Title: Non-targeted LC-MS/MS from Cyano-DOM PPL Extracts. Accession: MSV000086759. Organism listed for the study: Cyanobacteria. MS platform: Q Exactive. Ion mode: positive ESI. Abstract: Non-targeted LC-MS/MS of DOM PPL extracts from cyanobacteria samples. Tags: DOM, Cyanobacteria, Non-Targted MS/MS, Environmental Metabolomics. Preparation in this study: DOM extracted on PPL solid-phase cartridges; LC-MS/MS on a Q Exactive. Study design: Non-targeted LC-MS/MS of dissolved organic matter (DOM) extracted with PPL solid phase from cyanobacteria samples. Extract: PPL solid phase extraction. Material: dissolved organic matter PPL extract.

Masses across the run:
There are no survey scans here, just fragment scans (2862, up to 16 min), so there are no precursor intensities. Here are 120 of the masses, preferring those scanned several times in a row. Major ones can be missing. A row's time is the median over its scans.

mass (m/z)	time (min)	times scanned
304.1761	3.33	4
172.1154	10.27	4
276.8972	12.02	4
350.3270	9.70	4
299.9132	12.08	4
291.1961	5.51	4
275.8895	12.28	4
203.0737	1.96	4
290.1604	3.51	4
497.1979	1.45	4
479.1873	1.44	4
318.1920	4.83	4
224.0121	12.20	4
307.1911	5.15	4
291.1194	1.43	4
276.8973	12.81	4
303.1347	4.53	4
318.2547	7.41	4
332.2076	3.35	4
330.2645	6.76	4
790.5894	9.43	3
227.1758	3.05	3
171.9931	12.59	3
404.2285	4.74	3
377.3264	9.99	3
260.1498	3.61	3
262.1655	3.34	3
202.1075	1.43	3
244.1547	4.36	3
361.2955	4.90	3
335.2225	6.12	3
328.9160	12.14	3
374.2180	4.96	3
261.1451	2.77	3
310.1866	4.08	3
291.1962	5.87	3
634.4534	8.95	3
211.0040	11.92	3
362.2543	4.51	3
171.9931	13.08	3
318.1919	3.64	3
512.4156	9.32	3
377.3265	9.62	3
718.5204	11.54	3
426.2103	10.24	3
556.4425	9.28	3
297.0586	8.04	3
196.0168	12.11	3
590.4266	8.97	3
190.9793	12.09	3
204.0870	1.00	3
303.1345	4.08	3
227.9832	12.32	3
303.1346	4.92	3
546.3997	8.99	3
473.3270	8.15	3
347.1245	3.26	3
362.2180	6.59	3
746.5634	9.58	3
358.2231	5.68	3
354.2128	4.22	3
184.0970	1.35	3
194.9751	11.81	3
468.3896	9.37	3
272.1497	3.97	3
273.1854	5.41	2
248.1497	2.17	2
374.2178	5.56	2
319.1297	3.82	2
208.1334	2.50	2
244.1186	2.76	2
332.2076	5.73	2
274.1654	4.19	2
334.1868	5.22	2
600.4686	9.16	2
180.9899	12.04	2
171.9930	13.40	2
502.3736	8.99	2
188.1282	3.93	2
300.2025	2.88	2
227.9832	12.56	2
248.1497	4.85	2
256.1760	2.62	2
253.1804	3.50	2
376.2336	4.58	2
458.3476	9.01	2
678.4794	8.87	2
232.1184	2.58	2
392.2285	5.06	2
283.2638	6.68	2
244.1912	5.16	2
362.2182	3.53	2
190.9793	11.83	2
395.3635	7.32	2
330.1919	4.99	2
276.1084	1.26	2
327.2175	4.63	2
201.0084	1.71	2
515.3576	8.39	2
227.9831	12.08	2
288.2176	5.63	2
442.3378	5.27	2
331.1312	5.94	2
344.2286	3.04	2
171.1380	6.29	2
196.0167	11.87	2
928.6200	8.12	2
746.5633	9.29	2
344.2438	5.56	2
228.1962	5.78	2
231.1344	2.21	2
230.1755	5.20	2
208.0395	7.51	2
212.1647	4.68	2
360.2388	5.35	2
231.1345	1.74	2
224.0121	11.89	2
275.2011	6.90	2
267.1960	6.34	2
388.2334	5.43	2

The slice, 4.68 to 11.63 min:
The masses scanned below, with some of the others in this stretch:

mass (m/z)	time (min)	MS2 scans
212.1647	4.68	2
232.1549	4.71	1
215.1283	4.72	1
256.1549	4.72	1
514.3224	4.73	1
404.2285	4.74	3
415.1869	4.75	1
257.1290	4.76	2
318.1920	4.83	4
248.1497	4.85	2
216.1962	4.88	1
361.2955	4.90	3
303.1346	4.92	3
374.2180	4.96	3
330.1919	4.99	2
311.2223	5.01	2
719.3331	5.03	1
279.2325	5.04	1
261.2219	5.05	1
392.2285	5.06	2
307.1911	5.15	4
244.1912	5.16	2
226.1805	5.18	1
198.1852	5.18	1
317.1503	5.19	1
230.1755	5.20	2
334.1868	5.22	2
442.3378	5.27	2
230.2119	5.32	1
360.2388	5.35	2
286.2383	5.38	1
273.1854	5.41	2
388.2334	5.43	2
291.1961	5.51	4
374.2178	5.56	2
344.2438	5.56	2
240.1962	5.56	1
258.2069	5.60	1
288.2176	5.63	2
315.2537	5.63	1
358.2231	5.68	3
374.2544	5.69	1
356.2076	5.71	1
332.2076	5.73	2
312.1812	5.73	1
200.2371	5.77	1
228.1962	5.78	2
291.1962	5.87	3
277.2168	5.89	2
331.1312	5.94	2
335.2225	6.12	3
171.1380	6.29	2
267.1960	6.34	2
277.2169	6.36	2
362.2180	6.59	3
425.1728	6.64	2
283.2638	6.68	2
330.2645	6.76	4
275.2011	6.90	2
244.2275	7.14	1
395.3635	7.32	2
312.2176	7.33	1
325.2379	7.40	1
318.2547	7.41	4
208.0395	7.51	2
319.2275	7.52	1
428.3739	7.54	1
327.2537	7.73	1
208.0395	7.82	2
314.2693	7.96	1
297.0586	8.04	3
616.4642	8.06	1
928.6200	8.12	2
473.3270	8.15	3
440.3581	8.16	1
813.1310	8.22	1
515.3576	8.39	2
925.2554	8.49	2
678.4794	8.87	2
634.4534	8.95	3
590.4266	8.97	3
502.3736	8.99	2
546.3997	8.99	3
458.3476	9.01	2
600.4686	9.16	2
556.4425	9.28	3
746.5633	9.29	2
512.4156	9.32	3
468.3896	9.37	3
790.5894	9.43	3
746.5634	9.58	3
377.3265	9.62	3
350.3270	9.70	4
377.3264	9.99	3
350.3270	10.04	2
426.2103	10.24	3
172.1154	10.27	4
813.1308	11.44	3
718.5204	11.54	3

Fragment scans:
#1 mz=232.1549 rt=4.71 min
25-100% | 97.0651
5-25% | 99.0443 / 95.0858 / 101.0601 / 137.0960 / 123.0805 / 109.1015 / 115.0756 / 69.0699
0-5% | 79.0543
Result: Assigned product ions: 137.0960 C9H13O+, 123.0805 C8H11O+, 101.0601 C5H9O2+, 99.0443 C5H7O2+, 97.0651 C6H9O+, 95.0858 C7H11+. Ion formula C11H22NO4+; adduct and structure open. (p = 1.00)

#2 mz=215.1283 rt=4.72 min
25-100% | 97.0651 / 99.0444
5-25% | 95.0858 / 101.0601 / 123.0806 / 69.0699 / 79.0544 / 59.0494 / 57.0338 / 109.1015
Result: Fragment formulas: 99.0444 C5H7O2+, 97.0651 C6H9O+. Ion formula C11H19O4+; adduct and structure open. (p = 1.00)

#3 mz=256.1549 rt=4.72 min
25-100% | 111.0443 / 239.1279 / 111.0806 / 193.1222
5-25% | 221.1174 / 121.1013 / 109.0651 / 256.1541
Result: Fragments: 239.1279 C13H19O4+, 221.1174 C13H17O3+, 193.1222 C12H17O2+, 121.1013 C9H13+, 111.0806 C7H11O+, 111.0443 C6H7O2+. Ion formula C13H22NO4+; adduct and structure open. (p = 1.00)

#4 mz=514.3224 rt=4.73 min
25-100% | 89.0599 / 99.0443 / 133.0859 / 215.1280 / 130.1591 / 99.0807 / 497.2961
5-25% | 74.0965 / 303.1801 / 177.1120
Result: Peaks explained: 133.0859 C6H13O3+, 99.0443 C5H7O2+, 89.0599 C4H9O2+. Ion formula C23H48NO11+; adduct and structure open. (p = 0.99)

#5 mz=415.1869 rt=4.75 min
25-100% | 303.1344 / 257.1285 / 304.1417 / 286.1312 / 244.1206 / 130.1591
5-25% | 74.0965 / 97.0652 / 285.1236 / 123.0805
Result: Ranked ion formulas (unconfirmed): C22H27N2O6+ 0.73. Top candidate: [M+H]+ of C22H26N2O6. Assuming C22H27N2O6+: fragment formulas: 303.1344 C16H19N2O4+, 257.1285 C15H17N2O2+. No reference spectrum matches.

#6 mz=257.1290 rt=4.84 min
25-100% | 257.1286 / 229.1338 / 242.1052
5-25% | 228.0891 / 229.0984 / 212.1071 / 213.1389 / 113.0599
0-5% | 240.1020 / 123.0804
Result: Assigned product ions: 240.1020 C15H14NO2+, 229.1338 C14H17N2O+, 213.1389 C14H17N2+, 212.1071 C14H14NO+, 123.0804 C8H11O+, 113.0599 C6H9O2+. Ion formula C15H17N2O2+; adduct and structure open. (p = 1.00)

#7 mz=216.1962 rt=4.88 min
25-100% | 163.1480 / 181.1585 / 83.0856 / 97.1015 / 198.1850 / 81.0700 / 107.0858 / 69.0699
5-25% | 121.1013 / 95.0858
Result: Assigned ions: 181.1585 C12H21O+, 163.1480 C12H19+, 83.0856 C6H11+. Ion formula C12H26NO2+; adduct and structure open. (p = 1.00) Class: Fatty Acyls.

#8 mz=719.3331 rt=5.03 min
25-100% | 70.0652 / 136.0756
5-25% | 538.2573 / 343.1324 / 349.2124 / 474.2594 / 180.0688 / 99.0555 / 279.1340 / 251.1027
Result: Ion C35H51N4O10S+, likely [M+H]+ of C35H50N4O10S; structure open. (p = 0.99) Class: Peptidomimetics.

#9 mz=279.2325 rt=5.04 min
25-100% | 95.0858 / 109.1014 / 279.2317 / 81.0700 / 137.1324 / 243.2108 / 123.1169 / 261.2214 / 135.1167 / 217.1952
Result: Level 3: C18H30O2 | [M+H]+ | FA 18:3 or isomer. Class: fatty acid.

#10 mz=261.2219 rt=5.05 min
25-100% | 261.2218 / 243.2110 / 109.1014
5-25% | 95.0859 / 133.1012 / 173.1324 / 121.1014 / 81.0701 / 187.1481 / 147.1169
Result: Comes out with scan 9, and together they fit one molecule, C18H30O2, as [M+H]+ there and [M+H-H2O]+ here. The ion is then C18H29O+.

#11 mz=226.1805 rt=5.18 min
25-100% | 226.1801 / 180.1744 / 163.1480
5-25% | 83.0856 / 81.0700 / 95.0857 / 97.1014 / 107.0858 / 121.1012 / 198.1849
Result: Assigned product ions: 180.1744 C12H22N+, 163.1480 C12H19+, 83.0856 C6H11+, 81.0700 C6H9+. Ion formula C13H24NO2+; adduct and structure open. (p = 1.00)

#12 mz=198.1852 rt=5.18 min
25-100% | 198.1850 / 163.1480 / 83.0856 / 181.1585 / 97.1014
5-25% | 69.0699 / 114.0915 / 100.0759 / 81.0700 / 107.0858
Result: Assigned product ions: 181.1585 C12H21O+, 163.1480 C12H19+, 114.0915 C6H12NO+, 97.1014 C7H13+, 83.0856 C6H11+, 69.0699 C5H9+. Ion formula C12H24NO+; adduct and structure open. (p = 1.00)

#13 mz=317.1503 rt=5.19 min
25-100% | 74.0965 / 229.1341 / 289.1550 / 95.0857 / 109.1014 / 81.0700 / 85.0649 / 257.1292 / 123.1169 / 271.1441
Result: Assigned product ions: 289.1550 C16H21N2O3+, 229.1341 C14H17N2O+, 74.0965 C4H12N+. Best ion formula, uncertain: C17H21N2O4+. (p = 0.78)

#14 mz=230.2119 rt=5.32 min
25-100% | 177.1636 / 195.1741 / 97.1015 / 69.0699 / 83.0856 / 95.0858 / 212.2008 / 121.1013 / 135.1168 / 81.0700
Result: Fragments: 195.1741 C13H23O+, 177.1636 C13H21+. Ion formula C13H28NO2+; adduct and structure open. (p = 0.99) Class: Fatty Acyls.

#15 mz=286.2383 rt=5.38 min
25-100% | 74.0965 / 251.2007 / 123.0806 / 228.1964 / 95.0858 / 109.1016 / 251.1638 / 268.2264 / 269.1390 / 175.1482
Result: Assigned product ions: 251.2007 C16H27O2+, 228.1964 C13H26NO2+, 123.0806 C8H11O+. Ion formula C16H32NO3+; adduct and structure open. (p = 1.00)

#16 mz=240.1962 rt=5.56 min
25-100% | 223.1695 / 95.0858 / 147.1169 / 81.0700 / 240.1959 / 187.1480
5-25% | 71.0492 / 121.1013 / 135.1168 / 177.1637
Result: Peaks explained: 223.1695 C14H23O2+, 147.1169 C11H15+, 95.0858 C7H11+, 81.0700 C6H9+. Ion formula C14H26NO2+; adduct and structure open. (p = 0.99)

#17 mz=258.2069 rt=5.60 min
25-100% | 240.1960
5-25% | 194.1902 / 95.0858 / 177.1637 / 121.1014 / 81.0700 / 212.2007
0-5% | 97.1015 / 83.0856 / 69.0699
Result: Assigned product ions: 240.1960 C14H26NO2+, 194.1902 C13H24N+, 95.0858 C7H11+. Ion C14H28NO3+, likely [M+H]+ of C14H27NO3; structure open. (p = 0.99). Class: Fatty Acyls.
Structure candidates for C14H27NO3 [M+H]+, most likely first: 14-amino-14-oxotetradecanoic acid, NC(=O)CCCCCCCCCCCCC(=O)O (in silico) 0.12; 14-amino-7-oxotetradecanoic acid, NCCCCCCCC(=O)CCCCCC(=O)O 0.06; not listed 0.82

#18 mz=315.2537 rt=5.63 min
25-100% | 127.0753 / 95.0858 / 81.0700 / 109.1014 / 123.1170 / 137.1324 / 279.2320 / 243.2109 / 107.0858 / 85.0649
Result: Assigned ions: 137.1324 C10H17+, 127.0753 C7H11O2+, 123.1170 C9H15+, 109.1014 C8H13+, 95.0858 C7H11+, 81.0700 C6H9+. Ion C18H35O4+, likely [M+H]+ of C18H34O4; structure open. (p = 0.85)

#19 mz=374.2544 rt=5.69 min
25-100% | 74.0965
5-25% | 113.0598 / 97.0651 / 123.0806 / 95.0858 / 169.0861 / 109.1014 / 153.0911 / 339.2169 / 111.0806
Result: Ion formula C19H36NO6+; adduct and structure open. (p = 0.91)

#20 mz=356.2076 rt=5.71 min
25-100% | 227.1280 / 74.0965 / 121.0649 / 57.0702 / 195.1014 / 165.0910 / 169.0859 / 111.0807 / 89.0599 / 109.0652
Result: Fragment formulas: 227.1280 C12H19O4+, 121.0649 C8H9O+, 57.0702 C4H9+. Ion formula C18H30NO6+; adduct and structure open. (p = 1.00)

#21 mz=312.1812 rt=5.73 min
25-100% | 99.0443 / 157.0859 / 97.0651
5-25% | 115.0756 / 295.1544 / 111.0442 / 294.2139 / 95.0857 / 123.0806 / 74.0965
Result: Ion formula C16H26NO5+; adduct and structure open. (p = 0.98)

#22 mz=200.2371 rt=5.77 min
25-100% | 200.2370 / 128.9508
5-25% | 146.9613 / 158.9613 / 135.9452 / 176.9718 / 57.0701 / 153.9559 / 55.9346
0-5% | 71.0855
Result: Best ion formula, uncertain: C13H30N+. This spectrum alone may not be enough to confirm it.

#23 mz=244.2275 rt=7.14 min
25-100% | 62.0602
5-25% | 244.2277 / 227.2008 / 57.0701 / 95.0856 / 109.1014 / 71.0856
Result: Neutral losses: H3N (ammonia) to 227.2008. Level 2: N-lauroylethanolamine | C14H29NO2 | [M+H]+ | CCCCCCCCCCCC(=O)NCCO In shorthand, NAE 12:0. The spectrum does not place double bonds or branches. Compound class: Organonitrogen compounds.

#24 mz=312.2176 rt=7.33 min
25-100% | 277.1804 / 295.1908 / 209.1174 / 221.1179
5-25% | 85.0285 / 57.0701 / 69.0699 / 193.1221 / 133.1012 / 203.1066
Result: Peaks explained: 295.1908 C17H27O4+, 277.1804 C17H25O3+, 209.1174 C12H17O3+. Ion formula C17H30NO4+; adduct and structure open. (p = 1.00)

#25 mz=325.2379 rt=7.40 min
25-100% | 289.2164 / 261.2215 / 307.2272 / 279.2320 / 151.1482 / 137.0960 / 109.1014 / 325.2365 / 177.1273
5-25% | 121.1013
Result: Fragments: 307.2272 C19H31O3+, 289.2164 C19H29O2+, 261.2215 C18H29O+. Ion formula C19H33O4+; adduct and structure open. (p = 0.98)

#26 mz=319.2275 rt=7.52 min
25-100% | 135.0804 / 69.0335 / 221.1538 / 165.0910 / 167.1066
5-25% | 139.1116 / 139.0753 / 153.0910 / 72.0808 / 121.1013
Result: Fragments: 221.1538 C14H21O2+, 165.0910 C10H13O2+, 135.0804 C9H11O+, 69.0335 C4H5O+. Ion formula C20H31O3+; adduct and structure open. (p = 1.00)

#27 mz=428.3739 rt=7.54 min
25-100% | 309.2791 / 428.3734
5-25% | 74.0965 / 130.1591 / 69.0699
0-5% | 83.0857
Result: Fragment formulas: 309.2791 C20H37O2+, 130.1591 C8H20N+, 74.0965 C4H12N+. Ion formula C25H50NO4+; adduct and structure open. (p = 1.00)

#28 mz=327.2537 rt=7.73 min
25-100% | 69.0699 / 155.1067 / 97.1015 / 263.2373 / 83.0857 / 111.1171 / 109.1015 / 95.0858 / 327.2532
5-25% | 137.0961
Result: Assigned ions: 263.2373 C18H31O+, 155.1067 C9H15O2+, 111.1171 C8H15+, 97.1015 C7H13+, 83.0857 C6H11+, 69.0699 C5H9+. Ion formula C19H35O4+; adduct and structure open. (p = 1.00)

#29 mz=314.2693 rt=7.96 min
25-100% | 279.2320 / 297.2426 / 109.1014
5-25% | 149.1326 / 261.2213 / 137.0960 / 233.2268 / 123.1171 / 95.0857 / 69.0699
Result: Ion formula C18H36NO3+; adduct and structure open. (p = 1.00)

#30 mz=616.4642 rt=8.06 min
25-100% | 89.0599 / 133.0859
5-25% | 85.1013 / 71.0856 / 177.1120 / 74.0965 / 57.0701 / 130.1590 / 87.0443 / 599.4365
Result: Assigned ions: 133.0859 C6H13O3+, 89.0599 C4H9O2+, 85.1013 C6H13+, 71.0856 C5H11+. Ion formula C30H66NO11+; adduct and structure open. (p = 0.99) Class: Organooxygen compounds.

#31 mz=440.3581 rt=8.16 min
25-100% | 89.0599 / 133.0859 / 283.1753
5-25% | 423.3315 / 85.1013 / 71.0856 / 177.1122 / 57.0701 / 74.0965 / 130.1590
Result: Peaks explained: 133.0859 C6H13O3+, 89.0599 C4H9O2+. Ion C22H50NO7+, likely [M+NH4]+ of C22H46O7; structure open. (p = 0.97). Class: Organooxygen compounds.
Structure candidates for C22H46O7 [M+NH4]+, most likely first: CCCCCCCCCCOCCOCCOCCOCCOCCOCCO 0.45; CC(C)CCCCCCCOCCOCCOCCOCCOCCOCCO 0.06; not listed 0.49

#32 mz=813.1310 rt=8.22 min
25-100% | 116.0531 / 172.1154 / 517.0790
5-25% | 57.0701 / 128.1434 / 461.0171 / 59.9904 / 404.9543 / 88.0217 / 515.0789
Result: Small ions: 128.1434 C8H18N+, 57.0701 C4H9+. Formula: undetermined. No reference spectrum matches.

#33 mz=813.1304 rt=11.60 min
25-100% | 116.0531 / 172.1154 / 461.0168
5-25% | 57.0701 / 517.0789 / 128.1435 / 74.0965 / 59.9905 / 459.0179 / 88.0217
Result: Small ions: 128.1435 C8H18N+, 74.0965 C4H12N+, 57.0701 C4H9+. Formula: undetermined. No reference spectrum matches.

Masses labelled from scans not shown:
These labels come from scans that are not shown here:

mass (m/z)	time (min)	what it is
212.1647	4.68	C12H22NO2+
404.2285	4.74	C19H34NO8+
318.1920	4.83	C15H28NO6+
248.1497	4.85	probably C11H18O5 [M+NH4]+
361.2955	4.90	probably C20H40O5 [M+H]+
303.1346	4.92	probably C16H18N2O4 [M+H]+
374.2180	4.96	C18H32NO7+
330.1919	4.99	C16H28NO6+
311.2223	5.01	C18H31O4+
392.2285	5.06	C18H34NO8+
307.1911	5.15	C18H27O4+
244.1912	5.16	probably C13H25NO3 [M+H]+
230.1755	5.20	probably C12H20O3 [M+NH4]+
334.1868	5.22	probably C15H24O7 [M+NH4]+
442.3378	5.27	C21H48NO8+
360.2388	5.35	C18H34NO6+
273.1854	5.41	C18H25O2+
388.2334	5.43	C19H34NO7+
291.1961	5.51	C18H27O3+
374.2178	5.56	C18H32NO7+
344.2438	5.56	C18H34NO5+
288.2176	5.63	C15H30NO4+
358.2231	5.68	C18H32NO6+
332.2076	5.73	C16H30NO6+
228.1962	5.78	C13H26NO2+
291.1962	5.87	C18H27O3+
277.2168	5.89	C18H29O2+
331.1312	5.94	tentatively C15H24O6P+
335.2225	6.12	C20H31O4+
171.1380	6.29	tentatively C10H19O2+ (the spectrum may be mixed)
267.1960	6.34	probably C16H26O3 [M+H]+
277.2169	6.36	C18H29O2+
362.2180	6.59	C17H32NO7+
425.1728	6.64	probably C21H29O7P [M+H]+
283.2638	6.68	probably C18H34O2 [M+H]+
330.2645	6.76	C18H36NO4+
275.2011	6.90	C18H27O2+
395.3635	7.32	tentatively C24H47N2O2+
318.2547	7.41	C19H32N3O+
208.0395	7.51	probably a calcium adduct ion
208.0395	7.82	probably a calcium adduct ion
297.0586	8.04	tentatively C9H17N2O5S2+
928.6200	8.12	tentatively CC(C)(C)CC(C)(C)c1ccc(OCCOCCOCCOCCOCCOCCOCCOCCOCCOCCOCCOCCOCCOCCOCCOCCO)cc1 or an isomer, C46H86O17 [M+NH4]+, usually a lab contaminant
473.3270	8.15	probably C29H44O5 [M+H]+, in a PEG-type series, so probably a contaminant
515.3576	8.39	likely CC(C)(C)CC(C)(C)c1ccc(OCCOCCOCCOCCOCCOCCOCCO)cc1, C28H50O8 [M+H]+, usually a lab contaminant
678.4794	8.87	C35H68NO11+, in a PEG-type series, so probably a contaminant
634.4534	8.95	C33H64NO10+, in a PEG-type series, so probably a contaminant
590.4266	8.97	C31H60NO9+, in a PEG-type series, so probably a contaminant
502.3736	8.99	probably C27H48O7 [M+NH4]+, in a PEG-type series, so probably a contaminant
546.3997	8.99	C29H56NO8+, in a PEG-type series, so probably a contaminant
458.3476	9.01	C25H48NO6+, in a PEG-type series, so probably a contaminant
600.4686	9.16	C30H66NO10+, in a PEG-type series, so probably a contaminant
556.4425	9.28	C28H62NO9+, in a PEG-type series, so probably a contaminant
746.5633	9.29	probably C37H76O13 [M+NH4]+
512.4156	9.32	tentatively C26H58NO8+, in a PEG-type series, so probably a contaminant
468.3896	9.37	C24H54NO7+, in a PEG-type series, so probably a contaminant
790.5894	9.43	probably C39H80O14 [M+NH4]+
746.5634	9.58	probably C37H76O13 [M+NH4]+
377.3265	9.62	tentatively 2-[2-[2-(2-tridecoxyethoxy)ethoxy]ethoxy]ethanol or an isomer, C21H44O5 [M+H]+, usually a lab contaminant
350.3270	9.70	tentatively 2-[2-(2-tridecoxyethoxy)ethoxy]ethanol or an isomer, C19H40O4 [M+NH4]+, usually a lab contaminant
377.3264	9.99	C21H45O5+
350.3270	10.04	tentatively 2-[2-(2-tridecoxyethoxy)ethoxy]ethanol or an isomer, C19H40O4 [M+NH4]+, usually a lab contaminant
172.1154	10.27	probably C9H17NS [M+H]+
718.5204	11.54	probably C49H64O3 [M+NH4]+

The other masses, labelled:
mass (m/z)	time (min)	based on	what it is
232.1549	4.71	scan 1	C11H22NO4+
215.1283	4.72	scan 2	C11H19O4+
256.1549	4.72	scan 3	C13H22NO4+
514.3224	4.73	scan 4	C23H48NO11+, in a PEG-type series, so probably a contaminant
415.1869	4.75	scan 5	not assigned
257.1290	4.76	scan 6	C15H17N2O2+
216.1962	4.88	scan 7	C12H26NO2+
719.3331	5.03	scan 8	probably C35H50N4O10S [M+H]+
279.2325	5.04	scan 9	tentatively FA 18:3 or an isomer, C18H30O2 [M+H]+
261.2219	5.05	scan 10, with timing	probably [M+H-H2O]+ of the molecule that gives 279.2325 (tentatively FA 18:3 or an isomer)
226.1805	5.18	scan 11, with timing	probably [M+H-H2O]+ of the molecule that gives 244.1912 (C13H25NO3)
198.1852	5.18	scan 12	C12H24NO+
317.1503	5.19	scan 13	tentatively C17H21N2O4+
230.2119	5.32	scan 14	C13H28NO2+
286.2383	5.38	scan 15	C16H32NO3+
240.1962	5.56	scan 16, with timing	probably [M+H-H2O]+ of the molecule that gives 258.2069 (C14H27NO3)
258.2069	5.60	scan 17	probably C14H27NO3 [M+H]+
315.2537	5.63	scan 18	probably C18H34O4 [M+H]+
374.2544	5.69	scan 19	C19H36NO6+
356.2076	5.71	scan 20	C18H30NO6+
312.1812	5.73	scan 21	C16H26NO5+
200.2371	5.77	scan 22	tentatively C13H30N+
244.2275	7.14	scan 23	putatively N-lauroylethanolamine or an isomer, C14H29NO2 [M+H]+
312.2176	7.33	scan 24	C17H30NO4+
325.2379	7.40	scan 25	C19H33O4+
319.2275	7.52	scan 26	C20H31O3+
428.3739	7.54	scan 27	C25H50NO4+
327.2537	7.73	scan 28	C19H35O4+
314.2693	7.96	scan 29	C18H36NO3+
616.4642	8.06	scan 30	C30H66NO11+, in a PEG-type series, so probably a contaminant
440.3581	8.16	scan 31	probably C22H46O7 [M+NH4]+, in a PEG-type series, so probably a contaminant
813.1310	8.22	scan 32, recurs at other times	not assigned (perhaps background, or a peak's tail)
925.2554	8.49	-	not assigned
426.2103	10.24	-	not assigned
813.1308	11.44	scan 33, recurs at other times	not assigned (perhaps background, or a peak's tail)

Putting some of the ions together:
- At 5.04 min, 2 masses probably come from one molecule, tentatively FA 18:3 or an isomer (C18H30O2): 279.2325 [M+H]+ and 261.2219 [M+H-H2O]+.
- At 5.16 min, 2 masses probably come from one molecule, C13H25NO3: 244.1912 [M+H]+ and 226.1805 [M+H-H2O]+.
- At 5.60 min, 2 masses probably come from one molecule, C14H27NO3: 258.2069 [M+H]+ and 240.1962 [M+H-H2O]+.